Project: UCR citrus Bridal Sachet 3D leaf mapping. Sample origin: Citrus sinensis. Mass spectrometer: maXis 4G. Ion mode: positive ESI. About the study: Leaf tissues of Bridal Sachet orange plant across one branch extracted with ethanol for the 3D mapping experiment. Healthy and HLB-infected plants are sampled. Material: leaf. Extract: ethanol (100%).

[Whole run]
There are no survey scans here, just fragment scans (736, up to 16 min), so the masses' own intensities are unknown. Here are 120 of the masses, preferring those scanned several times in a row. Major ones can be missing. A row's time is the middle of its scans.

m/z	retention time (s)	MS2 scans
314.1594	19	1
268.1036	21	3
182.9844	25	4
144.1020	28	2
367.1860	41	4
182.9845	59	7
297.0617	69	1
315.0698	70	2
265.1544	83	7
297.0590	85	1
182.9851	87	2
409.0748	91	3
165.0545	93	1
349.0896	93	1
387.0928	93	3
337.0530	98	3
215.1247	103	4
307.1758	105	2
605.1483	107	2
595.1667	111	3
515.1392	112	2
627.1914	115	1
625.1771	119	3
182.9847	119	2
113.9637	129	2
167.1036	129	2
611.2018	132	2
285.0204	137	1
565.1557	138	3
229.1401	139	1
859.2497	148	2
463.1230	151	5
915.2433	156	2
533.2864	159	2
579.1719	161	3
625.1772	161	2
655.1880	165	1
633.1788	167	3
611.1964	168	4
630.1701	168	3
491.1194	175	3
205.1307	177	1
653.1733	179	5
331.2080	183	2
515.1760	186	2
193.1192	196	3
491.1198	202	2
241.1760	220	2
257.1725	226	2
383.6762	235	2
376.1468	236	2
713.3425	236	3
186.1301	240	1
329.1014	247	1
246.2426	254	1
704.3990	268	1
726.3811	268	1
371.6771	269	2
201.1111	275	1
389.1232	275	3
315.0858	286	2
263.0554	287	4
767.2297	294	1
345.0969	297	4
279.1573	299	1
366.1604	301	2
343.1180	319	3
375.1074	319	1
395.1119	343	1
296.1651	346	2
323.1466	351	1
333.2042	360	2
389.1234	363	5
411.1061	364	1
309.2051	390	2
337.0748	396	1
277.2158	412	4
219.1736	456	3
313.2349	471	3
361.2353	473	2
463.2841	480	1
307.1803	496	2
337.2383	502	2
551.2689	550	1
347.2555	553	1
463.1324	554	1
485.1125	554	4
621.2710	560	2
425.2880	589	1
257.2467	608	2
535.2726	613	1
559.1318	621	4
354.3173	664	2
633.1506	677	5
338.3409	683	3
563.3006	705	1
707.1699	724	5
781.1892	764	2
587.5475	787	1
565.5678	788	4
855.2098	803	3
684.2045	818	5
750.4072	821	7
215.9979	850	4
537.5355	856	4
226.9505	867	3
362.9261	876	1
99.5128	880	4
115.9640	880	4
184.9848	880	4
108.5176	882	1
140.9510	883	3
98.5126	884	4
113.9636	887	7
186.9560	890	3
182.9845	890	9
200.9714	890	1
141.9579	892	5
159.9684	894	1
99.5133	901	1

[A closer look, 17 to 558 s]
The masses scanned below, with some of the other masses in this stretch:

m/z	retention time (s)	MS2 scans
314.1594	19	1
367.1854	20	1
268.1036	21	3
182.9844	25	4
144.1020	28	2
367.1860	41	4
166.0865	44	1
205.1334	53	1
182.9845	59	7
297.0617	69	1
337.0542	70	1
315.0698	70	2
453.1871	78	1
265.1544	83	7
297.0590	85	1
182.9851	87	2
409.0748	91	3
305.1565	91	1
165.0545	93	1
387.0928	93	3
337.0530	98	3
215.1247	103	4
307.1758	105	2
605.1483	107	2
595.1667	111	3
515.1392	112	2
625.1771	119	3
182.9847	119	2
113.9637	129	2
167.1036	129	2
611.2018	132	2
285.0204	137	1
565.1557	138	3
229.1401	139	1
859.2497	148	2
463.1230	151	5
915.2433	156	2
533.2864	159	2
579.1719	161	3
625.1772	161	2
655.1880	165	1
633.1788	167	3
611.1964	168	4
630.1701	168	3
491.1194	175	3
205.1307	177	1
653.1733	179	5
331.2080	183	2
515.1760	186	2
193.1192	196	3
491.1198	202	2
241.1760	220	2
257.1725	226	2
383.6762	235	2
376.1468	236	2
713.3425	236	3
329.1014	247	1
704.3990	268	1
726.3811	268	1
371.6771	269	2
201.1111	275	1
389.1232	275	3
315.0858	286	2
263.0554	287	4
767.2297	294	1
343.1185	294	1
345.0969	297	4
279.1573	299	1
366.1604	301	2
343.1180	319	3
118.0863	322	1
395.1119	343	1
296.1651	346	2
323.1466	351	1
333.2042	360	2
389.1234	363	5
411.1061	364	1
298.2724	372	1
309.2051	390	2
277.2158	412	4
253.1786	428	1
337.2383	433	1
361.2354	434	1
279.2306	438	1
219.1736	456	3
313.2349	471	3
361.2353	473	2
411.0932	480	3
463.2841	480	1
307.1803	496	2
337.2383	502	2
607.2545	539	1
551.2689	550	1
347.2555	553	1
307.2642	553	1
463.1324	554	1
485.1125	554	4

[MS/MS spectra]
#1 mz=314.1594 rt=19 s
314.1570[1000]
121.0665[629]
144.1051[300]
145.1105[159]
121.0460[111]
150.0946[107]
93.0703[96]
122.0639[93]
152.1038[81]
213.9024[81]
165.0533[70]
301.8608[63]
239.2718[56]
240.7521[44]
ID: The ion is C15H24NO6+. A better scan would help confirm this.

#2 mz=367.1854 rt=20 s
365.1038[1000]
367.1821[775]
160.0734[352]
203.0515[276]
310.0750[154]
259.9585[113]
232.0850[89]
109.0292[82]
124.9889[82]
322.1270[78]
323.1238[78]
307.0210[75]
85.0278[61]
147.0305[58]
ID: C18H27N2O6+; most likely C18H26N2O6 as [M+H]+. No structure assigned. Much of the strong signal is not assigned to this ion.

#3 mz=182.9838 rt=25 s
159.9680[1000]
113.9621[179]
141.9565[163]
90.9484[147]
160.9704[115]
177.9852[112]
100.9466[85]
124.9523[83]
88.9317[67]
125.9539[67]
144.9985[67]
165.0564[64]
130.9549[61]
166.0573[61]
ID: Likely inorganic or metal-containing ion. A better scan would help confirm this. (p = 0.78)

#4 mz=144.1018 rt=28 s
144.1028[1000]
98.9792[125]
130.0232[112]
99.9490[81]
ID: The ion is C7H14NO2+.

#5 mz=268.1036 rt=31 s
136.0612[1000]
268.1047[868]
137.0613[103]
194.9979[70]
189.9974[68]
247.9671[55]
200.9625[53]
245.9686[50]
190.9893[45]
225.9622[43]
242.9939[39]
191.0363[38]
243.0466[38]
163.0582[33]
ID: [M+H]+ of C10H13N5O4, probably Adenosine, Nc1ncnc2c1ncn2C1OC(CO)C(O)C1O. (p = 0.70). Likely class: Purine nucleosides. A better scan would help confirm this.
Peak assignments:
136.0612 = C5H6N5+ protonated adenine
268.1047 = C10H14N5O4+ precursor
Chance of each structure for C10H13N5O4 [M+H]+:
Adenosine, Nc1ncnc2c1ncn2C1OC(CO)C(O)C1O 70%
Nc1nncc2c1ncn2C1(O)C(O)COC1CO 3%
something else 27%

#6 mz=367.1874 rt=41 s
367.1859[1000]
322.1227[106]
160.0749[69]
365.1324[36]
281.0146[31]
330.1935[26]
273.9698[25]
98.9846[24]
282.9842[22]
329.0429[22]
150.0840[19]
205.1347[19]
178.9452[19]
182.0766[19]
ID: The ion is C18H27N2O6+. A better scan would help confirm this.

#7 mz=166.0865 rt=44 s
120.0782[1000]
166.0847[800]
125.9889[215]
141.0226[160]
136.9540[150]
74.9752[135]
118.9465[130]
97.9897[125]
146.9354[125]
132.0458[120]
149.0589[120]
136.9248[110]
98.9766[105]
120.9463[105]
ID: The ion is C9H12NO2+.

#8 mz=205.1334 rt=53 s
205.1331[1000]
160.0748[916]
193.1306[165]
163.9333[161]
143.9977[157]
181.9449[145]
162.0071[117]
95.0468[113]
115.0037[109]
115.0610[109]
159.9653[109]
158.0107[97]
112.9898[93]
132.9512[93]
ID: Best ion formula, uncertain: C12H17N2O+. A better scan would help confirm this.

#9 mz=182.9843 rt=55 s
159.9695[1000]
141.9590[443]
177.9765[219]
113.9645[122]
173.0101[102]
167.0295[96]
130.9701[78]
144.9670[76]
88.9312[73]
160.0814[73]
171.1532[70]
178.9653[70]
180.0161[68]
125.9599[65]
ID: Likely inorganic or metal-containing ion. (p = 0.80)

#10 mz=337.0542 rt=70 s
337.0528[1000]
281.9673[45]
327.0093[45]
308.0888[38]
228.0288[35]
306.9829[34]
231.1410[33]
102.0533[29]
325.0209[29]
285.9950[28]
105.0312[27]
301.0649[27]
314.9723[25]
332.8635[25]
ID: The ion is C13H14NaO9+. Another ion of the same compound would help confirm this.

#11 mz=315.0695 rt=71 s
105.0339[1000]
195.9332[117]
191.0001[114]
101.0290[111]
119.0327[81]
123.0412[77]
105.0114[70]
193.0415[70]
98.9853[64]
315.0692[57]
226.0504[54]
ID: Best ion formula, uncertain: C13H15O9+. Another ion of the same compound would help confirm this. (p = 0.90).
Peak assignments:
105.0339 = C7H5O+
119.0327 = C4H7O4+ loss of C9H8O5
315.0692 = C13H15O9+ precursor

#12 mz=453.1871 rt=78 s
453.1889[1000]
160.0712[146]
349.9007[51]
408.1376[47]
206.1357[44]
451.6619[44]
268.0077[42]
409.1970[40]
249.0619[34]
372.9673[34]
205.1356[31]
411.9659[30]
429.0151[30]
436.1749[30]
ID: The ion is C21H29N2O9+. A better scan would help confirm this.

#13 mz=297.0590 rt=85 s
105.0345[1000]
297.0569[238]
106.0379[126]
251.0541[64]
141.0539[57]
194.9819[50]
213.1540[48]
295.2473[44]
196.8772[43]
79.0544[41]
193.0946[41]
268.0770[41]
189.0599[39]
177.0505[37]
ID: C13H13O8+; most likely C13H12O8 as [M+H]+. No structure assigned. A better scan would help confirm this. (p = 0.72).
Peak assignments:
79.0544 = C6H7+
105.0345 = C7H5O+ loss of C6H8O7
141.0539 = C7H9O3+ loss of C6H4O5
251.0541 = C12H11O6+ loss of CH2O2
297.0569 = C13H13O8+ precursor
Chance of each structure for C13H12O8 [M+H]+:
2-(2-benzoyloxy-2-oxoethyl)-2-hydroxybutanedioic acid, O=C(O)CC(O)(CC(=O)OC(=O)c1ccccc1)C(=O)O 8%
2-benzoyloxypropane-1,2,3-tricarboxylic acid, O=C(O)CC(CC(=O)O)(OC(=O)c1ccccc1)C(=O)O 5%
something else 87%

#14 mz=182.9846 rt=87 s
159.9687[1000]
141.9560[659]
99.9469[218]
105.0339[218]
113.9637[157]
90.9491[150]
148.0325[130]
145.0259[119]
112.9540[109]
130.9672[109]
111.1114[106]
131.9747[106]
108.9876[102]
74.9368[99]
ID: Likely inorganic or metal-containing ion. A better scan would help confirm this. (p = 0.78)

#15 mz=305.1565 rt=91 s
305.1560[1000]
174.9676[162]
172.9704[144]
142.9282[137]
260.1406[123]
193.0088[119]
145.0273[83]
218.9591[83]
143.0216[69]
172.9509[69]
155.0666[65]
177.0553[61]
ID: Best ion formula, uncertain: C12H26NaO7+. Another ion of the same compound would help confirm this.

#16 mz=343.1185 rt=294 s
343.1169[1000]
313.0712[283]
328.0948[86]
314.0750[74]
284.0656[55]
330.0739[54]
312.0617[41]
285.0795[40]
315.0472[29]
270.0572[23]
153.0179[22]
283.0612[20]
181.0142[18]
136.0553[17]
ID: Likely 6-Demethoxytangeretin, COc1ccc(-c2cc(=O)c3c(OC)cc(OC)c(OC)c3o2)cc1 or a close isomer (C19H18O6, [M+H]+). (p = 0.84). Likely class: Flavonoids.
Peak assignments:
153.0179 = C7H5O4+ loss of C12H14O2
181.0142 = C8H5O5+ loss of C11H14O
283.0612 = C16H11O5+ loss of C3H8O
313.0712 = C17H13O6+ loss of C2H6
343.1169 = C19H19O6+ precursor
Chance of each structure for C19H18O6 [M+H]+:
6-Demethoxytangeretin, COc1ccc(-c2cc(=O)c3c(OC)cc(OC)c(OC)c3o2)cc1 23%
Scutellarein tetramethyl ether, COc1ccc(-c2cc(=O)c3c(OC)c(OC)c(OC)cc3o2)cc1 11%
COc1ccc(-c2coc3c(OC)c(OC)cc(OC)c3c2=O)cc1 4%
something else 62%

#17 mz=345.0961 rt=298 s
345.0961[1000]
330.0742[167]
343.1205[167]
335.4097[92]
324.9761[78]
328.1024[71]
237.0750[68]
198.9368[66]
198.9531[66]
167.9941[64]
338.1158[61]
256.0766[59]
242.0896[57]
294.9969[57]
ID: The ion is C18H17O7+. A better scan would help confirm this.

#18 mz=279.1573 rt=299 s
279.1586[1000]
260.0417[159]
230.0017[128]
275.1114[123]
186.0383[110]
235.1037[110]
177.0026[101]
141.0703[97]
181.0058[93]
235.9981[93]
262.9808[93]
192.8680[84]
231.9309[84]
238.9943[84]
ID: Best ion formula, uncertain: C14H24NaO4+. Another ion of the same compound would help confirm this.

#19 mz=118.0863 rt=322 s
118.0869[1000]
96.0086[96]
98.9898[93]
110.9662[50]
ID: Best ion formula, uncertain: C5H12NO2+.

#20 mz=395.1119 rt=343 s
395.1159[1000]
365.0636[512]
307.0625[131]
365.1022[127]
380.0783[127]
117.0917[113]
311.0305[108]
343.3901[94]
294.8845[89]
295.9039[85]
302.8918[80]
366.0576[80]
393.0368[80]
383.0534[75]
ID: Mass differences fit CH2O to 365.1022. Candidate ion formulas, none certain: C22H19O7+, score 0.17.

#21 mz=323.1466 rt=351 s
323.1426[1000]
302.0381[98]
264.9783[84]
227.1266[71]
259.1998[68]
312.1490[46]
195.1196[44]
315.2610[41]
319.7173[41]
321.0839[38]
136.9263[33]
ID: The ion is C15H24NaO6+. Another ion of the same compound would help confirm this.

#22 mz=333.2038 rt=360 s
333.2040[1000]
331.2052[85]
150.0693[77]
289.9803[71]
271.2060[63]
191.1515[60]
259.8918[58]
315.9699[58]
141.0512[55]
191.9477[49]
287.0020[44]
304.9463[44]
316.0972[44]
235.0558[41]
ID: Best ion formula, uncertain: C20H29O4+. A better scan would help confirm this.

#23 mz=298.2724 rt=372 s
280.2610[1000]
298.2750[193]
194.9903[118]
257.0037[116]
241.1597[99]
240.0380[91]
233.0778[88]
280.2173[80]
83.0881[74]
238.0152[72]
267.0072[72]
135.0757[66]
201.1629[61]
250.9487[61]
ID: Best ion formula, uncertain: C18H36NO2+. (p = 0.74).
Peak assignments:
280.2610 = C18H34NO+ loss of H2O
298.2750 = C18H36NO2+ precursor
Chance of each structure for C18H35NO2 [M+H]+:
3-dehydrosphingosine, CCCCCCCCCCCCCC=CC(=O)C(N)CO 8%
Cassine, CC(=O)CCCCCCCCCCC1CCC(O)C(C)N1 6%
something else 86%

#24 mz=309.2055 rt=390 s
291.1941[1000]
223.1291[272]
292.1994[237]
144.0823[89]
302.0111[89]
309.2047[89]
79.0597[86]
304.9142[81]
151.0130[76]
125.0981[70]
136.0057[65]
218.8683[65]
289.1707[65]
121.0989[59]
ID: C18H29O4+; most likely C18H28O4 as [M+H]+. No structure assigned. A better scan would help confirm this. (p = 0.73).
Peak assignments:
291.1941 = C18H27O3+ loss of H2O
309.2047 = C18H29O4+ precursor

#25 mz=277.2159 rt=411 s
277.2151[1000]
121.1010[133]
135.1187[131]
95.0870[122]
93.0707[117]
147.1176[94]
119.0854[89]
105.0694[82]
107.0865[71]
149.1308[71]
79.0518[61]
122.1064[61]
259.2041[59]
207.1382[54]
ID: The ion is C18H29O2+.

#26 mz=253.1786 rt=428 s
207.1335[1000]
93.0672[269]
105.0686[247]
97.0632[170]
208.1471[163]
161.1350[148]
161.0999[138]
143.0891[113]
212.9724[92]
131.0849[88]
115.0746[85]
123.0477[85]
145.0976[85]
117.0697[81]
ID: The ion is C15H25O3+. A better scan would help confirm this. Much of the strong signal is not assigned to this ion.

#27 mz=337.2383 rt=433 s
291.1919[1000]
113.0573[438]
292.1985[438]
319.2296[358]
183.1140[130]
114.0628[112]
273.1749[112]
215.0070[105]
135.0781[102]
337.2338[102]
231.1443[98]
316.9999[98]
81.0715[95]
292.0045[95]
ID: The ion is C20H33O4+. A better scan would help confirm this.

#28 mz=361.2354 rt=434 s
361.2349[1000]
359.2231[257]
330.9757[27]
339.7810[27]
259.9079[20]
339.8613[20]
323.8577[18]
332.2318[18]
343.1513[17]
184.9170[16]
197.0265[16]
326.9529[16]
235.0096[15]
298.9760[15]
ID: Best ion formula, uncertain: C20H34NaO4+. A better scan would help confirm this.

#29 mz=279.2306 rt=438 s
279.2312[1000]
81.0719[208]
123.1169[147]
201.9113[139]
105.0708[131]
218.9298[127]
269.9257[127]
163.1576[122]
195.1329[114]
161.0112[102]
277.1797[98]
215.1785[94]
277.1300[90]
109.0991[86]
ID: Best ion formula, uncertain: C18H31O2+. A better scan would help confirm this.

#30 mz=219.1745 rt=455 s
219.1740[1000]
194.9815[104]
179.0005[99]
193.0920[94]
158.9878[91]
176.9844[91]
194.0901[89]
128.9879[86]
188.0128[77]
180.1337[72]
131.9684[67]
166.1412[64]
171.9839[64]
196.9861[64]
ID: Best ion formula, uncertain: C15H23O+. A better scan would help confirm this.

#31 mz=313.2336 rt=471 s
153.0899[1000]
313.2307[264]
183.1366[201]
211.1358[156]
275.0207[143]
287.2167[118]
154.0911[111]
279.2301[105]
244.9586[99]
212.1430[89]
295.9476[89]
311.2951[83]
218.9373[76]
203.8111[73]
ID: The ion is C16H34NaO4+. Another ion of the same compound would help confirm this.

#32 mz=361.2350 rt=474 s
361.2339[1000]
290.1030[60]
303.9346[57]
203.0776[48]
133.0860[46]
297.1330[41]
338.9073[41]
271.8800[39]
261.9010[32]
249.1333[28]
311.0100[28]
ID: Best ion formula, uncertain: C20H34NaO4+. A better scan would help confirm this.

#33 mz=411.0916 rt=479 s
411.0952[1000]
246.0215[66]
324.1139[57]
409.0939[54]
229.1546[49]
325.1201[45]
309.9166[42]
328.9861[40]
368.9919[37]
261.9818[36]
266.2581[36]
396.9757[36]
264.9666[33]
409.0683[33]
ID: Best ion formula, uncertain: C20H15F3N2NaO3+. Another ion of the same compound would help confirm this.

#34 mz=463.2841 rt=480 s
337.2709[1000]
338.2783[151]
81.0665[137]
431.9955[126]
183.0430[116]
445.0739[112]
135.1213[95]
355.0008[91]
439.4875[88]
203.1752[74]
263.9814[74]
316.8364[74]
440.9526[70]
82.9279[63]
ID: C23H44O7P+; most likely C23H43O7P as [M+H]+. No structure assigned. (p = 0.71).
Peak assignments:
183.0430 = C12H7O2+
337.2709 = C21H37O3+ loss of C2H7O4P
Chance of each structure for C23H43O7P [M+H]+:
CCCCCC=CCC=CCCCCCCCC(=O)OCC(O)COP(=O)(O)OCC 49%
something else 51%

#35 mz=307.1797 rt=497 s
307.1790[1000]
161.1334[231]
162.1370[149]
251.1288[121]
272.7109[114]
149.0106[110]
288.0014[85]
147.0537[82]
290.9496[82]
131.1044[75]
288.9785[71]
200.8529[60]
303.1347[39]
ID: Best ion formula, uncertain: C20H23N2O+.

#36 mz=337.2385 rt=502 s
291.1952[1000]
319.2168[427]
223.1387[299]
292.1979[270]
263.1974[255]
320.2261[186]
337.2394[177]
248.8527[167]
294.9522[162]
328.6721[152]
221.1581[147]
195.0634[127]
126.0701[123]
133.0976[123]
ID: Best ion formula, uncertain: C20H33O4+. Much of the strong signal is not assigned to this ion.

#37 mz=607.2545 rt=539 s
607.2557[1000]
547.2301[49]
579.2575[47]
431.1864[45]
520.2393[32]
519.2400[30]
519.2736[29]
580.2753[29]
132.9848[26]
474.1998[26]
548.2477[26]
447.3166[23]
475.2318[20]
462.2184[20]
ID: Best ion formula, uncertain: C35H35N4O6+. A better scan would help confirm this. (p = 0.79).
Peak assignments:
462.2184 = C30H28N3O2+ loss of C5H7NO4
474.1998 = C27H28N3O5+ loss of C8H7NO
519.2400 = C32H31N4O3+ loss of C3H4O3
519.2736 = C33H35N4O2+ loss of C2O4
547.2301 = C33H31N4O4+ loss of C2H4O2
548.2477 = C34H34N3O4+ loss of CHNO2
579.2575 = C34H35N4O5+ loss of CO
607.2557 = C35H35N4O6+ precursor

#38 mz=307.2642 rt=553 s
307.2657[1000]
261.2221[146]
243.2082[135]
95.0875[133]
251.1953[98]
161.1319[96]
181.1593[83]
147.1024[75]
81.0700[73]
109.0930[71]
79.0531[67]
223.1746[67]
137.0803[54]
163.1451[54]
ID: Mass differences fit C2H6O to 261.2221.

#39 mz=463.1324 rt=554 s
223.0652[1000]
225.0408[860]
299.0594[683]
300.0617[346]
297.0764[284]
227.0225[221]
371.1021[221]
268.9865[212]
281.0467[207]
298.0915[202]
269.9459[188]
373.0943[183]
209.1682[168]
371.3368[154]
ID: Likely siloxane background ion. (p = 0.78)

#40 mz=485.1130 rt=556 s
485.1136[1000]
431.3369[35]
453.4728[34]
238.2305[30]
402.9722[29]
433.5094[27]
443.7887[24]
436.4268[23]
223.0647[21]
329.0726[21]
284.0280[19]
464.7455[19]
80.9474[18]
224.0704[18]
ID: Best ion formula, uncertain: C23H21F3N2NaO3S+. Another ion of the same compound would help confirm this.

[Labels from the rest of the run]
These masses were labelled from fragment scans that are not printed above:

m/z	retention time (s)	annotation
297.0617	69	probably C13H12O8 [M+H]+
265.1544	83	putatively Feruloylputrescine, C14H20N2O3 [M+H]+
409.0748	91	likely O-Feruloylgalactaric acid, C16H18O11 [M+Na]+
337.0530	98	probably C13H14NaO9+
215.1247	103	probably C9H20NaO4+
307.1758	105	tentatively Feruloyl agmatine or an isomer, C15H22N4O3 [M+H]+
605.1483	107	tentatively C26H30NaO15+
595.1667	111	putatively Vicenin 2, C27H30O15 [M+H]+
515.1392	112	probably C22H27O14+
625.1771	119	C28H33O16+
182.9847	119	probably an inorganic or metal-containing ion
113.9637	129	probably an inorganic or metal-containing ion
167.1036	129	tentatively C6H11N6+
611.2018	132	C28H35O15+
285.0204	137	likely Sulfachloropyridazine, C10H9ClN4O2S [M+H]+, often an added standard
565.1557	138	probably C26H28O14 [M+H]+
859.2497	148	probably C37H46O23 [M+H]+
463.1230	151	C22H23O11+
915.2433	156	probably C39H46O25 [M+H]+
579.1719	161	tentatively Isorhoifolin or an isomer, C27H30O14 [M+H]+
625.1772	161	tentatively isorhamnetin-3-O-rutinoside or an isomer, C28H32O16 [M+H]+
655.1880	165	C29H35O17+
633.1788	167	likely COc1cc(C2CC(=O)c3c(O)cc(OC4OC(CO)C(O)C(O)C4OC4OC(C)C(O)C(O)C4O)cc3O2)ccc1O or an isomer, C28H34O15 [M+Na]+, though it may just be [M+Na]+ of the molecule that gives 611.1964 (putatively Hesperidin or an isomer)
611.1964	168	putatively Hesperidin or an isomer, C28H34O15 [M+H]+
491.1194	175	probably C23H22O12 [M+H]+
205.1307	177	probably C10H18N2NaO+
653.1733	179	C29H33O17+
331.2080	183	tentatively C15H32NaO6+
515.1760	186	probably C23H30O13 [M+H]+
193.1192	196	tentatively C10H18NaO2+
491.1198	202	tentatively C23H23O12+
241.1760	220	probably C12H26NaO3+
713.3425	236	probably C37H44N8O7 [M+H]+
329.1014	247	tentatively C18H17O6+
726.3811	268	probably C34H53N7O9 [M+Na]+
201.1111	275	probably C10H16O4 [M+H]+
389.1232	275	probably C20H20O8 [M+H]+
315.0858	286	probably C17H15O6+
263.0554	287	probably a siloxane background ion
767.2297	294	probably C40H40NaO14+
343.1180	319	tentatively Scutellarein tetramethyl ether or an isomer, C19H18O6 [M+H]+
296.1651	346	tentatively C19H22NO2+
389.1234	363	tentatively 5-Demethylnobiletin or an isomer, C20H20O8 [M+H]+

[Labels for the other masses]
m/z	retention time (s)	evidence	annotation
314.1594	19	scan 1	probably C15H24NO6+
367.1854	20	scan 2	probably C18H26N2O6 [M+H]+ (the spectrum may be mixed)
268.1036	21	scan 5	likely Adenosine, C10H13N5O4 [M+H]+
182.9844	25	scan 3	probably an inorganic or metal-containing ion
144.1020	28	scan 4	probably C7H14NO2+
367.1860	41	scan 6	probably C18H27N2O6+
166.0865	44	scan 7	probably C9H12NO2+
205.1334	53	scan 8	tentatively C12H17N2O+
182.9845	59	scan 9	probably an inorganic or metal-containing ion
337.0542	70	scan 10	probably C13H14NaO9+
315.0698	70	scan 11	tentatively C13H15O9+
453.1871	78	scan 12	probably C21H29N2O9+
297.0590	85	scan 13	probably C13H12O8 [M+H]+
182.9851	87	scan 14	probably an inorganic or metal-containing ion
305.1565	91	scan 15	tentatively C12H26NaO7+
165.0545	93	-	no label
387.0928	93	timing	probably [M+H]+ of the molecule that gives 409.0748 (likely O-Feruloylgalactaric acid)
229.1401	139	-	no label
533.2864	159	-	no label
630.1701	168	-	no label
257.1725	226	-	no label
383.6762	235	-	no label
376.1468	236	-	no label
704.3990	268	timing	probably [M+H]+ of the molecule that gives 726.3811 (C34H53N7O9)
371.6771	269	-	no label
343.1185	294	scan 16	likely 6-Demethoxytangeretin or an isomer, C19H18O6 [M+H]+
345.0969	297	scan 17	probably C18H17O7+
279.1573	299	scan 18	tentatively C14H24NaO4+
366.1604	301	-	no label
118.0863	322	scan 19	tentatively C5H12NO2+
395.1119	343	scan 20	no label
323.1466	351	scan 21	probably C15H24NaO6+
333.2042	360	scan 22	tentatively C20H29O4+
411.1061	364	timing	probably [M+Na]+ of the molecule that gives 389.1234 (tentatively 5-Demethylnobiletin or an isomer)
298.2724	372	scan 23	tentatively C18H36NO2+
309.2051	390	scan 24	probably C18H28O4 [M+H]+
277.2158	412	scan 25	probably C18H29O2+
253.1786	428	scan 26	probably C15H25O3+ (the spectrum may be mixed)
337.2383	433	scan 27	probably C20H33O4+
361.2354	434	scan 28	tentatively C20H34NaO4+
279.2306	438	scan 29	tentatively C18H31O2+
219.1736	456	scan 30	tentatively C15H23O+
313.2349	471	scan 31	probably C16H34NaO4+
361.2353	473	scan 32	tentatively C20H34NaO4+
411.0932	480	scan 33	tentatively C20H15F3N2NaO3+
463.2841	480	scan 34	probably C23H43O7P [M+H]+
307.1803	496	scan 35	tentatively C20H23N2O+
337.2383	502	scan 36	tentatively C20H33O4+ (the spectrum may be mixed)
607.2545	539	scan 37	tentatively C35H35N4O6+
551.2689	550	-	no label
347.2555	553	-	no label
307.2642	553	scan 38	no label
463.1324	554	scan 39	probably a siloxane background ion
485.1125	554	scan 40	tentatively C23H21F3N2NaO3S+

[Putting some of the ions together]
- At 91 s, 2 masses probably come from one molecule, likely O-Feruloylgalactaric acid (C16H18O11): 409.0748 [M+Na]+ and 387.0928 [M+H]+.
- At 268 s, 2 masses probably come from one molecule, C34H53N7O9: 726.3811 [M+Na]+ and 704.3990 [M+H]+.
- At 363 s, 2 masses probably come from one molecule, tentatively 5-Demethylnobiletin or an isomer (C20H20O8): 389.1234 [M+H]+ and 411.1061 [M+Na]+.